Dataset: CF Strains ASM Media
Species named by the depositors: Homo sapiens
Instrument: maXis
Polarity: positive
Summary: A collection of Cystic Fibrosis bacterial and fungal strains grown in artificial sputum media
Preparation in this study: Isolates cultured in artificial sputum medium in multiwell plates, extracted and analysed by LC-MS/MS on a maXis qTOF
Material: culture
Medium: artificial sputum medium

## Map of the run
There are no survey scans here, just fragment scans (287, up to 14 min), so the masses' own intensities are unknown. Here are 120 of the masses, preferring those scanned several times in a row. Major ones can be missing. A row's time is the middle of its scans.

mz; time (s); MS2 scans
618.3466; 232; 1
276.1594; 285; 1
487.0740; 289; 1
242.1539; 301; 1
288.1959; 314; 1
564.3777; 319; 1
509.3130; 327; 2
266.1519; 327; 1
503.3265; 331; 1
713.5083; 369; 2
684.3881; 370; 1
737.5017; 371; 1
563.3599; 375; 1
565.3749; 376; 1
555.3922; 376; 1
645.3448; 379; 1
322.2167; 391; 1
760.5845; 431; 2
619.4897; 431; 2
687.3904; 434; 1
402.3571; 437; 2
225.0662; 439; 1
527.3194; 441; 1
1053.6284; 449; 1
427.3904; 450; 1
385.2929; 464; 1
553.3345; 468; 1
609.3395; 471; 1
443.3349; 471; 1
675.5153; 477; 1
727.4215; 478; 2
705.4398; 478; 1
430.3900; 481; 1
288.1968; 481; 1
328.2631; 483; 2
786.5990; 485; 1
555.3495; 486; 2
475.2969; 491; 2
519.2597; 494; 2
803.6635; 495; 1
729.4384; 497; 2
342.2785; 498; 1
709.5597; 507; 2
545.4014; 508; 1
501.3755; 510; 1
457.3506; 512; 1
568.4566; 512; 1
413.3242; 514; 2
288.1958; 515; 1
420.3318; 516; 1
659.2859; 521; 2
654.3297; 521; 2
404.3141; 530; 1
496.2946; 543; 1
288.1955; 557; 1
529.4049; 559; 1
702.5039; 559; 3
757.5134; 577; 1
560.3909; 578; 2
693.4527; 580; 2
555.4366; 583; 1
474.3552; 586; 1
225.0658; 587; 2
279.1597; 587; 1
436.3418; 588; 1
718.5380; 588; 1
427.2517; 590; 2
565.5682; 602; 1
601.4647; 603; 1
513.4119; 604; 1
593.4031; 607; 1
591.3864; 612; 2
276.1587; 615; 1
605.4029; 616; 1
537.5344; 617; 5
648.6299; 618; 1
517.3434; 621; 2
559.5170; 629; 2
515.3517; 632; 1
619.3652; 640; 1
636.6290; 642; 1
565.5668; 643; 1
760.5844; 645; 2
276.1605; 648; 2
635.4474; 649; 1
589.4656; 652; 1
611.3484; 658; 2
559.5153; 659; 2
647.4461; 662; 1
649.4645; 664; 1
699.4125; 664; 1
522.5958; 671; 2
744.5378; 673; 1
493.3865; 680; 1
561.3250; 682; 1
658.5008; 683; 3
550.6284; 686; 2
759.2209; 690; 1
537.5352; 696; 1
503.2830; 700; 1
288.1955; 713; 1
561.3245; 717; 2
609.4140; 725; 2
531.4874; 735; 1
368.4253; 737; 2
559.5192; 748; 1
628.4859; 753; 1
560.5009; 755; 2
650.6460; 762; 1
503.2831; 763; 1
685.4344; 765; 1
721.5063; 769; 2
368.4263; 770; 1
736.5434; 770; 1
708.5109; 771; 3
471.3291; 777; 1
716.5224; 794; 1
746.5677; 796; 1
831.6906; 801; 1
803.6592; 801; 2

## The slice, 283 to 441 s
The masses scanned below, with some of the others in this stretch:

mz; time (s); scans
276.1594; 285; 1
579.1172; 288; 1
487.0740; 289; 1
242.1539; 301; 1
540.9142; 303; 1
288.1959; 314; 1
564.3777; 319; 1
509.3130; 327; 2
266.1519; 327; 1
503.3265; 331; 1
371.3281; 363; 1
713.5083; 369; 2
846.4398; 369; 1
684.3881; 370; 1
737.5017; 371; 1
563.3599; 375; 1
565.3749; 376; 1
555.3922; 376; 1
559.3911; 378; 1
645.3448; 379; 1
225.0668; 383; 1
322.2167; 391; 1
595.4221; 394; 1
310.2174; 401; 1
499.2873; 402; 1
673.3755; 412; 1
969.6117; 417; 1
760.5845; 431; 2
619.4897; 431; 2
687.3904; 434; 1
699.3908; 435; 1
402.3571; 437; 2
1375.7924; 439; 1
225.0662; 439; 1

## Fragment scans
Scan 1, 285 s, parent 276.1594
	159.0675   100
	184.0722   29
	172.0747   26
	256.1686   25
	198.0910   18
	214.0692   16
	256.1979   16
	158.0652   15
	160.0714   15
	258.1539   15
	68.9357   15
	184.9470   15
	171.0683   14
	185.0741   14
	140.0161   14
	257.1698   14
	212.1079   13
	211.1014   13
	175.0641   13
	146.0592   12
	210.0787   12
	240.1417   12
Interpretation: Likely formula C16H21NO3 ([M+H]+, ion C16H22NO3+). Much of the strong signal is not assigned to this ion.

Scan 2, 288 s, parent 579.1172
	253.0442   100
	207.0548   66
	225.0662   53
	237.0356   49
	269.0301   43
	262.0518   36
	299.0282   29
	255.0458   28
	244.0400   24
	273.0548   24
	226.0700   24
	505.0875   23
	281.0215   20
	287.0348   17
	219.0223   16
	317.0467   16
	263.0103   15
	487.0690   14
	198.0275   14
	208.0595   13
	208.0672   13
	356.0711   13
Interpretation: Tentative composition C27H23N4O9S+.
Annotated peaks:
- m/z 487.0690 C24H15N4O6S+

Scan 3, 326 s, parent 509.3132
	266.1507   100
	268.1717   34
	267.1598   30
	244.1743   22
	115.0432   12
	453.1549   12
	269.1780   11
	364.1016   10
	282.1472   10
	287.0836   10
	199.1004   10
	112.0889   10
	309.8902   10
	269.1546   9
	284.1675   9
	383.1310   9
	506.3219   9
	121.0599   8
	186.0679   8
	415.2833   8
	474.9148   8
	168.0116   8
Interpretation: Tentative composition C32H42N2NaO2+. A better scan would help confirm this.
Annotated peaks:
- m/z 269.1546 C18H21O2+
- m/z 268.1717 C18H22NO+
- m/z 266.1507 C16H21NNaO+

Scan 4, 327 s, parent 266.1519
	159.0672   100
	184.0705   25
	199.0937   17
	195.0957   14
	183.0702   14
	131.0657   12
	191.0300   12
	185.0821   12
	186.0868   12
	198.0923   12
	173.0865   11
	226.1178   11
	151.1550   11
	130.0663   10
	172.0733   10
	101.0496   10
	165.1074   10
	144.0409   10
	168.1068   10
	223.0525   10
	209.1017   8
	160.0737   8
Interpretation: The ion is C16H21NNaO+. This ion alone may not settle the call. Much of the strong signal is not assigned to this ion.

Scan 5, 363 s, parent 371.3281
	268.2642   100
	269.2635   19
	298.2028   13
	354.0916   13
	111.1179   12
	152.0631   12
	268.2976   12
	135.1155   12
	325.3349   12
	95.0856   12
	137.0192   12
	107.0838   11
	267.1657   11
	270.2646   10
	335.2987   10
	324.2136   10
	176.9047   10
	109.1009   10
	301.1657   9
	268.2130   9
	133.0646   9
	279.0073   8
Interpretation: Tentative composition C21H43N2O3+.
Annotated peaks:
- m/z 268.2976 C18H38N+
- m/z 268.2642 C17H34NO+
- m/z 135.1155 C10H15+
- m/z 133.0646 C9H9O+
- m/z 111.1179 C8H15+
- m/z 109.1009 C8H13+
- m/z 95.0856 C7H11+

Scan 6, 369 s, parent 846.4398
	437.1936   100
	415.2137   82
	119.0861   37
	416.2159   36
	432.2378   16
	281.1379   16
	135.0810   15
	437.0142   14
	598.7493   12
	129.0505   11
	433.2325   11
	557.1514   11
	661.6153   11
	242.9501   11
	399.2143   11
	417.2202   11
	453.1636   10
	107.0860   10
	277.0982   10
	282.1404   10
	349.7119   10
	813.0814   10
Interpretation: Tentative composition C48H64NO12+. This ion alone may not settle the call.
Annotated peaks:
- m/z 453.1636 C36H21+
- m/z 432.2378 C24H34NO6+
- m/z 415.2137 C24H31O6+
- m/z 281.1379 C15H21O5+
- m/z 135.0810 C9H11O+
- m/z 119.0861 C9H11+
- m/z 107.0860 C8H11+

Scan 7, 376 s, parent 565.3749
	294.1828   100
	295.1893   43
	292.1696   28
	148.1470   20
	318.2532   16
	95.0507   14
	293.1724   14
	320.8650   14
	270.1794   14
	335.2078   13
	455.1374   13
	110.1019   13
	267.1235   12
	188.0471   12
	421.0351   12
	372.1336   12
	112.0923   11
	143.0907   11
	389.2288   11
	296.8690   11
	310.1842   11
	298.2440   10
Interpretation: Tentative composition C36H50N2NaO2+. This ion alone may not settle the call.
Annotated peaks:
- m/z 335.2078 C20H28N2NaO+
- m/z 188.0471 C12H7NNa+

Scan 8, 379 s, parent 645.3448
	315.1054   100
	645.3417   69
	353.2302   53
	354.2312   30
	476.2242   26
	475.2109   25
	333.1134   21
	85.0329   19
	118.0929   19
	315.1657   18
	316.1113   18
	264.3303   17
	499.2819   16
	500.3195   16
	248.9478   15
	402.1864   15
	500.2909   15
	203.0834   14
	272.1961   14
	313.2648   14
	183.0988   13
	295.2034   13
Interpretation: Tentative composition C30H54NaO13+.
Annotated peaks:
- m/z 645.3417 C30H54NaO13+ precursor
- m/z 315.1657 C12H27O9+
- m/z 183.0988 C8H16NaO3+
Structure candidates for C30H54O13 [M+Na]+, most likely first:
- CCCCCCCC(CC(=O)O)OC(=O)CC(CCCCC)OC1OC(C)C(O)C(O)C1OC1OC(C)C(O)C(O)C1O: 0.10
- CCCCCCC(CC(=O)O)OC(=O)CC(CCCCCC)OC1OC(C)C(O)C(O)C1OC1OC(C)C(O)C(O)C1O: 0.08
- CCCCCCCC(CC(=O)OC(CCCCC)CC(=O)O)OC1OC(C)C(O)C(O)C1OC1OC(C)C(O)C(O)C1O: 0.04
- other: 0.78

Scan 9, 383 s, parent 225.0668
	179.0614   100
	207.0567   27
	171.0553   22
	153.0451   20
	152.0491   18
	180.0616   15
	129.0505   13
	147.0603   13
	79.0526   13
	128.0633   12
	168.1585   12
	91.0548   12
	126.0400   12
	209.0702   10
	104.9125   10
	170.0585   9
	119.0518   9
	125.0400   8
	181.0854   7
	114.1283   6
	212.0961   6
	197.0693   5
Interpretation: [M+H]+ of C13H8N2O2, probably phenazine-1-carboxylic acid, O=C(O)c1cccc2nc3ccccc3nc12. Class: Diazanaphthalenes.
Annotated peaks:
- m/z 207.0567 C13H7N2O+
- m/z 197.0693 C12H9N2O+
- m/z 179.0614 C12H7N2+
- m/z 171.0553 C10H7N2O+
- m/z 152.0491 C11H6N+
Structure candidates for C13H8N2O2 [M+H]+, most likely first:
- phenazine-1-carboxylic acid, O=C(O)c1cccc2nc3ccccc3nc12: 0.87
- other: 0.13

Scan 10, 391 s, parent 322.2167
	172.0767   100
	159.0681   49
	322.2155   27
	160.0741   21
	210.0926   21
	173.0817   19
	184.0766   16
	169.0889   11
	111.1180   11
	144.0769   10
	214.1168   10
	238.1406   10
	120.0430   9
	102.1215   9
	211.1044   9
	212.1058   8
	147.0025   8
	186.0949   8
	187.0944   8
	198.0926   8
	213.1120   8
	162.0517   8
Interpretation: Tentative composition C22H28NO+.
Annotated peaks:
- m/z 322.2155 C22H28NO+ precursor
- m/z 212.1058 C14H14NO+
- m/z 210.0926 C14H12NO+
- m/z 198.0926 C13H12NO+
- m/z 184.0766 C12H10NO+
- m/z 172.0767 C11H10NO+
- m/z 111.1180 C8H15+

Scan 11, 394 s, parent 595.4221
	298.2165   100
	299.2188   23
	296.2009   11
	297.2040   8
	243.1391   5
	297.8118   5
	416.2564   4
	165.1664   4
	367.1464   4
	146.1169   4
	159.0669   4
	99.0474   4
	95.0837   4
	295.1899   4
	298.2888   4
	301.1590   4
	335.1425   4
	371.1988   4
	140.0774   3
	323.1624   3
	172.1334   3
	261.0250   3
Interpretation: Tentative composition C40H55N2O2+. A better scan would help confirm this.
Annotated peaks:
- m/z 416.2564 C28H34NO2+
- m/z 298.2165 C20H28NO+
- m/z 296.2009 C20H26NO+
- m/z 243.1391 C16H19O2+
- m/z 146.1169 C7H16NO2+

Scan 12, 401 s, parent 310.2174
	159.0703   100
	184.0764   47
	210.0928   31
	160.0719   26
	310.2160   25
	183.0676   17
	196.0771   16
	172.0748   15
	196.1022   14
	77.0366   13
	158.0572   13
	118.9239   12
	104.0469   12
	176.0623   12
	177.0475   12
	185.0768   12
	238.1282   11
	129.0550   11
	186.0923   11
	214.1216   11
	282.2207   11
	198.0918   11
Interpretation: Losses from the precursor: CO to 282.2207. Formula: undetermined. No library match.

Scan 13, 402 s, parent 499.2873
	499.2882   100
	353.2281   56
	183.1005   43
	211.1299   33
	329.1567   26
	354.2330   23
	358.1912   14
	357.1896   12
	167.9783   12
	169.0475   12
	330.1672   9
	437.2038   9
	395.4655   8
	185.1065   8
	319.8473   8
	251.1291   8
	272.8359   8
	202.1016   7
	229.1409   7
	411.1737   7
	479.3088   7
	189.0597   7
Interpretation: Tentative composition C24H44NaO9+.
Annotated peaks:
- m/z 499.2882 C24H44NaO9+ precursor
- m/z 353.2281 C18H34NaO5+
- m/z 329.1567 C14H26NaO7+
- m/z 251.1291 C14H19O4+
- m/z 229.1409 C10H22NaO4+
- m/z 211.1299 C10H20NaO3+
- m/z 169.0475 C6H10NaO4+

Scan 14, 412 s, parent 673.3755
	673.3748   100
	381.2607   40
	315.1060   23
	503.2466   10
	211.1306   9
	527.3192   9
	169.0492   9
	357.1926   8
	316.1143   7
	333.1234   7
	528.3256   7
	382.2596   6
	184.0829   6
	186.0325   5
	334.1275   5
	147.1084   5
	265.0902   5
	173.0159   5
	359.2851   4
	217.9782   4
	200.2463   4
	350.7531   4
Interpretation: Likely formula C32H58O13 ([M+Na]+, ion C32H58NaO13+).
Annotated peaks:
- m/z 673.3748 C32H58NaO13+ precursor
- m/z 527.3192 C26H48NaO9+
- m/z 357.1926 C18H29O7+
- m/z 211.1306 C10H20NaO3+
- m/z 169.0492 C8H9O4+
Structure candidates for C32H58O13 [M+Na]+, most likely first:
- Rha-Rha-C10-C10, CCCCCCCC(CC(=O)O)OC(=O)CC(CCCCCCC)OC1OC(C)C(O)C(O)C1OC1OC(C)C(O)C(O)C1O: 0.38
- CCCCCCCC(CC(=O)O)OC(=O)CC(CCCCCCC)OC1OC(C)C(O)C(OC2OC(C)C(O)C(O)C2O)C1O: 0.08
- CCCCCC(C)C(CC(=O)O)OC(=O)CC(OC1OC(C)C(O)C(O)C1OC1OC(C)C(O)C(O)C1O)C(C)CCCCC: 0.04
- other: 0.50

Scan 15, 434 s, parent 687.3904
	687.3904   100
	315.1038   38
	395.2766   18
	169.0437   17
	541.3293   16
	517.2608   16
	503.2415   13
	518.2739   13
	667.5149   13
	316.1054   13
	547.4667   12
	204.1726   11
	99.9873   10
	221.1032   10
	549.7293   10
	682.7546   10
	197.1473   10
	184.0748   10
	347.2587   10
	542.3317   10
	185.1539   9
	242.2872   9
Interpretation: Tentative composition C33H60NaO13+. A better scan would help confirm this.
Annotated peaks:
- m/z 687.3904 C33H60NaO13+ precursor
- m/z 221.1032 C9H17O6+
- m/z 185.1539 C11H21O2+

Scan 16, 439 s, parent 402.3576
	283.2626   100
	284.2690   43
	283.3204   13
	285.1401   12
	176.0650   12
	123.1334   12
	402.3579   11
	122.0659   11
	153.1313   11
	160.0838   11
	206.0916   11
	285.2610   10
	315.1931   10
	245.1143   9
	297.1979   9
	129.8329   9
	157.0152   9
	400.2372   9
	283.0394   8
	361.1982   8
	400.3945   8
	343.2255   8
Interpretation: Tentative composition C23H48NO4+.
Annotated peaks:
- m/z 402.3579 C23H48NO4+ precursor
- m/z 283.2626 C18H35O2+

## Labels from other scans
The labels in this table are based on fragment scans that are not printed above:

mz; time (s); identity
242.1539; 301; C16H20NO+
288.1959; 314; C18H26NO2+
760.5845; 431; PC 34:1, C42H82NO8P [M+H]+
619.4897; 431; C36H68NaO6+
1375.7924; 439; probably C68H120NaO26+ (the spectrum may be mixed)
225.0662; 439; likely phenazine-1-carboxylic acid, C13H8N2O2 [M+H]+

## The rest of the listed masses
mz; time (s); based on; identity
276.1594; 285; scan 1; probably C16H21NO3 [M+H]+ (the spectrum may be mixed)
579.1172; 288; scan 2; tentatively C27H23N4O9S+
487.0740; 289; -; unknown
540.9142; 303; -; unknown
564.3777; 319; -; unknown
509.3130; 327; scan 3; tentatively C32H42N2NaO2+
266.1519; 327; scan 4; probably C16H21NNaO+ (the spectrum may be mixed)
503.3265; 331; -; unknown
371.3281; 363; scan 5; tentatively C21H43N2O3+
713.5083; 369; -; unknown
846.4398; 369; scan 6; tentatively C48H64NO12+
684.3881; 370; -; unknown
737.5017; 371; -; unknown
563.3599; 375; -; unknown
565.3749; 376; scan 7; tentatively C36H50N2NaO2+
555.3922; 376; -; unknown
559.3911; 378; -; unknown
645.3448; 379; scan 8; tentatively C30H54NaO13+
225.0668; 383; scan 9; likely phenazine-1-carboxylic acid, C13H8N2O2 [M+H]+
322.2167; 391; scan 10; tentatively C22H28NO+
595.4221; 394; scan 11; tentatively C40H55N2O2+
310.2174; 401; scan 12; unknown
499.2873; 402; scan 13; tentatively C24H44NaO9+
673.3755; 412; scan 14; probably C32H58O13 [M+Na]+
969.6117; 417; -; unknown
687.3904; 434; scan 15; tentatively C33H60NaO13+
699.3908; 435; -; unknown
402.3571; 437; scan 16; tentatively C23H48NO4+